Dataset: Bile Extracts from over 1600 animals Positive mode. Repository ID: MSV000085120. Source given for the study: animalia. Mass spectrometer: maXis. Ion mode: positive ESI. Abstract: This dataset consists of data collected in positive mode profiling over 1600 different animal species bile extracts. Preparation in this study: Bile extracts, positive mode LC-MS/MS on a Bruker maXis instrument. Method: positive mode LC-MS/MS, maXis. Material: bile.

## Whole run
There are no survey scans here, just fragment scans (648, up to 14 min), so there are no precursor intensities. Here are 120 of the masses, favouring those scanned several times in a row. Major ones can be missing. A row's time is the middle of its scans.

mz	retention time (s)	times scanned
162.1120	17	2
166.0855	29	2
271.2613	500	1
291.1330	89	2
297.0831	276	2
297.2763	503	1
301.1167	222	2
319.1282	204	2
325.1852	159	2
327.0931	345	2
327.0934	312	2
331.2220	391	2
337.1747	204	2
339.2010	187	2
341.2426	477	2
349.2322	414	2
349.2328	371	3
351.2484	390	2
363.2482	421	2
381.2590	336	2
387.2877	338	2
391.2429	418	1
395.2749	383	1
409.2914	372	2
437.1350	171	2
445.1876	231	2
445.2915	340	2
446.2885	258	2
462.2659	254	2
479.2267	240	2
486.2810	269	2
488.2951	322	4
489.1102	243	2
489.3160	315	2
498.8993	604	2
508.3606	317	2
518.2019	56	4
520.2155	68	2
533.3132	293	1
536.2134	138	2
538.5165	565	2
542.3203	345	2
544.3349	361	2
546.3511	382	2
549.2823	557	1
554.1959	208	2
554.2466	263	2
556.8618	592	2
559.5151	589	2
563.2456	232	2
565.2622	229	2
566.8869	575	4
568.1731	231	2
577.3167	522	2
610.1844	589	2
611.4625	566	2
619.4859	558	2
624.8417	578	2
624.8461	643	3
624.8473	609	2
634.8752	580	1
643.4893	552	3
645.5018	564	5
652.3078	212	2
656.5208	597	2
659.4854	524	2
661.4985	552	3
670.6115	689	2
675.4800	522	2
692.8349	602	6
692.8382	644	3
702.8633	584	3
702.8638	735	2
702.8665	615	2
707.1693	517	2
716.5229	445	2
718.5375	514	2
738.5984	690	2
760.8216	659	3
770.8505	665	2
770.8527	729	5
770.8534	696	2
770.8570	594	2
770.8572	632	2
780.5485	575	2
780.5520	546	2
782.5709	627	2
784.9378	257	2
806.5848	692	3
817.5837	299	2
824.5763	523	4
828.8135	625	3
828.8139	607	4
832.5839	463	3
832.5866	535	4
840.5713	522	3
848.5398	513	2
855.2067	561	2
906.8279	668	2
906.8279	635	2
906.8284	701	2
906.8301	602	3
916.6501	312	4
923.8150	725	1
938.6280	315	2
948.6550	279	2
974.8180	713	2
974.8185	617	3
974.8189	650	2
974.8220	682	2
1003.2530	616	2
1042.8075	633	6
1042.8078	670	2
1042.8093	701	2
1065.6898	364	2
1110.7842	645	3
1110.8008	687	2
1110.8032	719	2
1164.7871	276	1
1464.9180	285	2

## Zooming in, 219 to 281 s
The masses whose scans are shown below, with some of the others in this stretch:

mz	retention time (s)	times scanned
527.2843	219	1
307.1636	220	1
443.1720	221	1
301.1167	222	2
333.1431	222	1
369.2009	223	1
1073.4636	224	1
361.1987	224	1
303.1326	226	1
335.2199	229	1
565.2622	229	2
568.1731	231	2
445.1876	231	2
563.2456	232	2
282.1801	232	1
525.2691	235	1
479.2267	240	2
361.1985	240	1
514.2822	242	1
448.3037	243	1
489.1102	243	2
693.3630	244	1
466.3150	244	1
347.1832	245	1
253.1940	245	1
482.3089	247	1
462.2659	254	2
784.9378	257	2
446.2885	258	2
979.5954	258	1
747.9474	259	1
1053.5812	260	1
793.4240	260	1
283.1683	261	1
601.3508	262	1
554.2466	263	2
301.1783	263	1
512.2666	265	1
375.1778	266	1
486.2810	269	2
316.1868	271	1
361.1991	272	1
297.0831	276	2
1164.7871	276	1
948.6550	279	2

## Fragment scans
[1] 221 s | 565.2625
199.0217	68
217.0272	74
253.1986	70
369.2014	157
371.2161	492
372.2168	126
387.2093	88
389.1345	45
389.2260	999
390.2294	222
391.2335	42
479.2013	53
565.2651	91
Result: Assigned ions: 389.2260 C21H34NaO5+, 371.2161 C21H32NaO4+, 369.2014 C21H30NaO4+. Ion C27H42NaO11+, likely [M+Na]+ of C27H42O11; structure open. Estimated probability 0.92.
Ranked candidates for C27H42O11 [M+Na]+:
- CC12CCC(OC3OC(C(=O)O)C(O)C(O)C3O)CC1CCC1C2C(O)CC2(C)C1CCC2(O)C(=O)CO (0.14)
- COC(=O)C1(C)CCCC2(C)C1C(O)C(O)C13CC(CCC21)C(C)(OC1OC(C(=O)O)C(O)C(O)C1O)C3 (in silico) (0.10)
- not listed (0.76)

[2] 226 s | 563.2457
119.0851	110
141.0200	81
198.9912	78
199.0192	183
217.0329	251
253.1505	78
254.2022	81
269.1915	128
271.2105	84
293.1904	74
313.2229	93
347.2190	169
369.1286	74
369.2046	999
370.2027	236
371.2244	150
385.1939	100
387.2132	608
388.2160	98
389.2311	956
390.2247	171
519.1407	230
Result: Mass differences fit C6H8O6 to 387.2132. Best ion formula, uncertain: C27H40NaO11+. Estimated probability 0.76.

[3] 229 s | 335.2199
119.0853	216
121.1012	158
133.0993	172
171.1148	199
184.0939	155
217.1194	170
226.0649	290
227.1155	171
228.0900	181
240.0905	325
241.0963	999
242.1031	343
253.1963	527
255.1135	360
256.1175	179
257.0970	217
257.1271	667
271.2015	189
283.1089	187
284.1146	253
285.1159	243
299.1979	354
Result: Mass differences fit 2 H2O to 299.1979, CH2O2 + H2O to 271.2015. Assigned product ions: 299.1979 C20H27O2+, 253.1963 C19H25+, 217.1194 C14H17O2+, 171.1148 C13H15+, 133.0993 C10H13+, 119.0853 C9H11+. Best ion formula, uncertain: C20H31O4+. Some main peaks are unassigned, so the spectrum may be mixed.

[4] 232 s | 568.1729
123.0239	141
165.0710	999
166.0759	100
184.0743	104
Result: Tentative formulas, best first: C22H36NO12P2+ 0.09. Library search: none.

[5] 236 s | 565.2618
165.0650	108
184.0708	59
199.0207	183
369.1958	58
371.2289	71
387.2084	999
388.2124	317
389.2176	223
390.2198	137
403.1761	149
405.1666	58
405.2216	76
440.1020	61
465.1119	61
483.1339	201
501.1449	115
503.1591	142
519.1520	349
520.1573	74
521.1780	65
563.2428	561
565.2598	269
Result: Composition C27H42NaO11+; not identified further. A better scan would help confirm this.

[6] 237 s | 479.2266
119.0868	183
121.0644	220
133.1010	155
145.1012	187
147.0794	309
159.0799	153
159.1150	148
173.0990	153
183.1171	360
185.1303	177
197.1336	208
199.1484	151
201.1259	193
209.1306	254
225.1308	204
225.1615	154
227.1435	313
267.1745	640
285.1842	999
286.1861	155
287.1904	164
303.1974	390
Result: Mass differences fit C6H8O6 to 303.1974. Best ion formula, uncertain: C25H35O9+. Estimated probability 0.77.

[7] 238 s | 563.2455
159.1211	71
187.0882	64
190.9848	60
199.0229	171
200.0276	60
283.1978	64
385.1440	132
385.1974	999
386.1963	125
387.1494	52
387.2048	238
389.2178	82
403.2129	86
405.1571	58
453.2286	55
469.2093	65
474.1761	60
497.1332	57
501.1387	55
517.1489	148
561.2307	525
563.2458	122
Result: Best ion formula, uncertain: C27H40NaO11+. A better scan would help confirm this. Estimated probability 0.74.

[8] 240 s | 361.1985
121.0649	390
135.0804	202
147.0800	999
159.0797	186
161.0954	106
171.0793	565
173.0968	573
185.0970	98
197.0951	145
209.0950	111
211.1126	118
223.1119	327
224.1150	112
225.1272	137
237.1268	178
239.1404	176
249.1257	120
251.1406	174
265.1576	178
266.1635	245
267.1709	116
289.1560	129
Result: C21H28O5, seen as [M+H]+. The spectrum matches prednisolone, CC12C=CC(=O)C=C1CCC1C2C(O)CC2(C)C1CCC2(O)C(=O)CO (MSI level 2). The isomer Aldosterone (CC12CCC(=O)C=C1CCC1C2C(O)CC2(C=O)C(C(=O)CO)CCC12) fits about as well. Belongs to Lipids and lipid-like molecules > Steroids and steroid derivatives.

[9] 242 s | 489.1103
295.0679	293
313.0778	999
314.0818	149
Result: Mass differences fit C6H8O6 to 313.0778. Best ion formula, uncertain: C20H20F3N2O9+. Estimated probability 0.53. Likely class: Organooxygen compounds.
Ranked candidates for C20H19F3N2O9 [M+H]+:
- Cc1c(Nc2ncc(O)cc2C(=O)OC2OC(C(=O)O)C(O)C(O)C2O)cccc1C(F)(F)F (0.14)
- not listed (0.86)

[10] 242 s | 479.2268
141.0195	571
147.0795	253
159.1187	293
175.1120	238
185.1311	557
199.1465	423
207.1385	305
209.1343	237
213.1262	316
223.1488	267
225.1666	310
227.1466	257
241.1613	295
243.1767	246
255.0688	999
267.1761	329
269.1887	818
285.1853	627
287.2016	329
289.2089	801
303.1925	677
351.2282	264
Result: Mass differences fit C6H8O6 to 303.1925. Peaks explained: 303.1925 C19H27O3+, 285.1853 C19H25O2+, 269.1887 C19H25O+, 255.0688 C8H15O9+. Best ion formula, uncertain: C25H35O9+. Estimated probability 0.76.
Ranked candidates for C25H34O9 [M+H]+:
- 4-Hadg, CC12CCC3C(CCC4=C(OC5OC(C(=O)O)C(O)C(O)C5O)C(=O)CCC43C)C1CCC2=O (0.23)
- not listed (0.77)

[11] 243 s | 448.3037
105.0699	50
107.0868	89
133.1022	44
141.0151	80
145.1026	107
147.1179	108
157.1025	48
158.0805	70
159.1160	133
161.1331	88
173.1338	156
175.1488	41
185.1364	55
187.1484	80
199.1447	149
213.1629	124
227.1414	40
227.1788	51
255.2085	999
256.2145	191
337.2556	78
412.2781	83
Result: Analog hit: a known compound | CC(C=CC(=O)O)C1CCC2C3CCC4CC(O)CCC4(C)C3CC(O)C12C | [M+H]+ | delta +57.0215 | +C2H3NO. Likely C26H41NO5, observed as [M+H]+. Treat the relationship as a lead only.

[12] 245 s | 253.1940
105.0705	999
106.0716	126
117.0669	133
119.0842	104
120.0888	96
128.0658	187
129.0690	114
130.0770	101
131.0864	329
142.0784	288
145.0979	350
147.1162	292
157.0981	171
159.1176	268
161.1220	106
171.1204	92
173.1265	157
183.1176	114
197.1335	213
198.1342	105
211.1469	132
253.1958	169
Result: Mass differences fit C3H6 to 211.1469, C4H8 to 197.1335. Best ion formula, uncertain: C19H25+. Estimated probability 0.62.

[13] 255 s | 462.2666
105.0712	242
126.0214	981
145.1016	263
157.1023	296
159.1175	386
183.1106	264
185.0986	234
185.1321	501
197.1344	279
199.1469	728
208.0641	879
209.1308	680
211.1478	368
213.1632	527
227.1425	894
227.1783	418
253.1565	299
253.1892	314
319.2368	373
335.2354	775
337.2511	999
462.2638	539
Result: Best ion formula, uncertain: C26H40NO4S+. A better scan would help confirm this. Estimated probability 0.72.

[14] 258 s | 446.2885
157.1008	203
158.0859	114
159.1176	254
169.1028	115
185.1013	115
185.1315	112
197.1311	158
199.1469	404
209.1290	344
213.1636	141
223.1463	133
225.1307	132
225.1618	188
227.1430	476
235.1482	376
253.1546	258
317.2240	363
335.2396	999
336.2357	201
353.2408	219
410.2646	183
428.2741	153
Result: Mass differences fit 2 H2O to 410.2646. Tentatively 7-oxo-glycodeoxycholate, CC(CCC(=O)NCC(=O)O)C1CCC2C3C(=O)CC4CC(O)CCC4(C)C3CC(O)C12C or a related isomer (C26H41NO6, [M+H-H2O]+). Estimated probability 0.51. Likely class: Steroids and steroid derivatives.
Ranked candidates for C26H41NO6 [M+H-H2O]+:
- 7-oxo-glycodeoxycholate, CC(CCC(=O)NCC(=O)O)C1CCC2C3C(=O)CC4CC(O)CCC4(C)C3CC(O)C12C (0.43)
- not listed (0.57)

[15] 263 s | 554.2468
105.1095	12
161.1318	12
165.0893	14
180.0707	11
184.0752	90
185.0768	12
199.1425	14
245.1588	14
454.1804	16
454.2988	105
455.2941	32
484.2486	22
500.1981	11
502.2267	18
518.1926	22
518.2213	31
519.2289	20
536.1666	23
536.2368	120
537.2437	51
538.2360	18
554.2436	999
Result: Mass differences fit H2O to 536.2368, 2 H2O to 518.2213. No formula scored well. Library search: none.

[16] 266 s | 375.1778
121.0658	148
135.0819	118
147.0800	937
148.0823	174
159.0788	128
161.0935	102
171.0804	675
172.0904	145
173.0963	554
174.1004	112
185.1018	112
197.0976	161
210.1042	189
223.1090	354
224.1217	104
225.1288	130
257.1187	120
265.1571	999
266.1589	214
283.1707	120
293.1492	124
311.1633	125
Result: Mass differences fit CH2O2 + H2O to 311.1633. Ion C21H27O6+, likely [M+H]+ of C21H26O6; structure open. Estimated probability 0.84. Likely class: Steroids and steroid derivatives.
Ranked candidates for C21H26O6 [M+H]+:
- CC12C=CC(=O)C=C1CCC1C2C(O)CC2(C)C1CC(O)C2(O)C(=O)C=O (0.09)
- 16alpha,17,21-Trihydroxy-pregna-1,4-diene-3,11,20-trione, CC12C=CC(=O)C=C1CCC1C2C(=O)CC2(C)C1CC(O)C2(O)C(=O)CO (0.08)
- CC12C=CC(=O)C=C1CCC1C2C(O)CC2(C)C1CC1OC(O)C(=O)C12O (0.06)
- CC12C=CC(=O)C=C1CCC1C2C(O)CC2(C)C1CCC2(OC=O)C(=O)O (0.06)
- CC12C=CC(=O)C=C1CCC1C2C(O)CC2(C)C1CCC2(O)C(=O)C(=O)O (in silico) (0.03)
- not listed (0.68)

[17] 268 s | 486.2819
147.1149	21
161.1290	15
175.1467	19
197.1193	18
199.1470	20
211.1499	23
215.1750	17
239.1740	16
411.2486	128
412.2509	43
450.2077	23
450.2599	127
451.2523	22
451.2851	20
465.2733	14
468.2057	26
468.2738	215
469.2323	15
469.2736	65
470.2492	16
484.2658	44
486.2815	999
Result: Mass differences fit H2O to 468.2738, 2 H2O to 450.2599, C2H5NO2 to 411.2486. Composition C25H44NO6S+; not identified further. A better scan would help confirm this.

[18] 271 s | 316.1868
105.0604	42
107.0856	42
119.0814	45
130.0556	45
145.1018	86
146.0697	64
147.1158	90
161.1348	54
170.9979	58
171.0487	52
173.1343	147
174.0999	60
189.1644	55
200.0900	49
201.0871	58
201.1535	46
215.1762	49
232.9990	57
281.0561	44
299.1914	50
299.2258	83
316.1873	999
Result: Composition C17H27NNaO3+; not identified further. This ion alone may not settle the call.

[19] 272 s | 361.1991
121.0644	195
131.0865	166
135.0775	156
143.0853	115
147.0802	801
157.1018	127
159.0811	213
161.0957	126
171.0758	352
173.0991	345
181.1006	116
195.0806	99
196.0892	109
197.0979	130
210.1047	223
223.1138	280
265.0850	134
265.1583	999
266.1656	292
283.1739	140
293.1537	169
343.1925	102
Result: Ion C21H29O5+, likely [M+H]+ of C21H28O5; structure open. Estimated probability 0.85.

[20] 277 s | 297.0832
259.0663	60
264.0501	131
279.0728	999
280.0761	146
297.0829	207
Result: [M+H]+, C14H11F3N2O2, C(=O)(O)c1cccnc1Nc1cccc(C(F)(F)F)c1C, Flunixin [level 2] No standard was run, so an isomer is possible. Compound class: Benzenoids / Benzene and substituted derivatives.

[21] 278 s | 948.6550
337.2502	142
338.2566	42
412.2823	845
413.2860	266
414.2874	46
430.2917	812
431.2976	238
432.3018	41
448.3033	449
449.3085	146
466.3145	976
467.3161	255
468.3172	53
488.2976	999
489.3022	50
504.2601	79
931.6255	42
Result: Best ion formula, uncertain: C52H90N3O12+. This ion alone may not settle the call. Estimated probability 0.61.

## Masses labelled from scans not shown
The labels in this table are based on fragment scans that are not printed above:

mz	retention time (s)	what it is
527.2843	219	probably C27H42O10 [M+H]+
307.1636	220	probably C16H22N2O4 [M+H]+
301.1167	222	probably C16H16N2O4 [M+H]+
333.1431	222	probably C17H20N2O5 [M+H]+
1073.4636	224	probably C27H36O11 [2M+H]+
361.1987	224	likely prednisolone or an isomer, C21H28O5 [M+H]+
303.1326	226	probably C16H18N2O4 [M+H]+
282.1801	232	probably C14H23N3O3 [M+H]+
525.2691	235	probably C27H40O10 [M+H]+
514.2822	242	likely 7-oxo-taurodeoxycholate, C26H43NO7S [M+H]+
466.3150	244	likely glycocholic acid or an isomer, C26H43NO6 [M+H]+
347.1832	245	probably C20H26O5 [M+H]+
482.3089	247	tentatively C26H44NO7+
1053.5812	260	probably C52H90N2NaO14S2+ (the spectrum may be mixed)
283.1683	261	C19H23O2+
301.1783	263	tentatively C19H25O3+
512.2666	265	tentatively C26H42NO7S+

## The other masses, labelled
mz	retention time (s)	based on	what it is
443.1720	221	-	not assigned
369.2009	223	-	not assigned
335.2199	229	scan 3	tentatively C20H31O4+ (the spectrum may be mixed)
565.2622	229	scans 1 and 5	probably C27H42O11 [M+Na]+
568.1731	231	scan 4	not assigned
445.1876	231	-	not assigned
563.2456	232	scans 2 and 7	tentatively C27H40NaO11+
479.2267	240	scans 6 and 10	tentatively C25H35O9+
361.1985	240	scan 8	putatively prednisolone or an isomer, C21H28O5 [M+H]+
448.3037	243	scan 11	probably C26H41NO5 [M+H]+
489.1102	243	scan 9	tentatively C20H20F3N2O9+
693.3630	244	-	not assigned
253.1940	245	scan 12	tentatively C19H25+
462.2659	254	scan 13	tentatively C26H40NO4S+
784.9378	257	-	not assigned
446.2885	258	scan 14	tentatively 7-oxo-glycodeoxycholate or an isomer, C26H41NO6 [M+H-H2O]+
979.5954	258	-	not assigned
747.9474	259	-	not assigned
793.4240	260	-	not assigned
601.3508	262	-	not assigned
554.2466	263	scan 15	not assigned
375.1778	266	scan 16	probably C21H26O6 [M+H]+
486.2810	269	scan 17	probably C25H44NO6S+
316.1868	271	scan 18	probably C17H27NNaO3+
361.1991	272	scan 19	probably C21H28O5 [M+H]+
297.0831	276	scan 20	putatively Flunixin, C14H11F3N2O2 [M+H]+
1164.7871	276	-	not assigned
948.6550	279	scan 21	tentatively C52H90N3O12+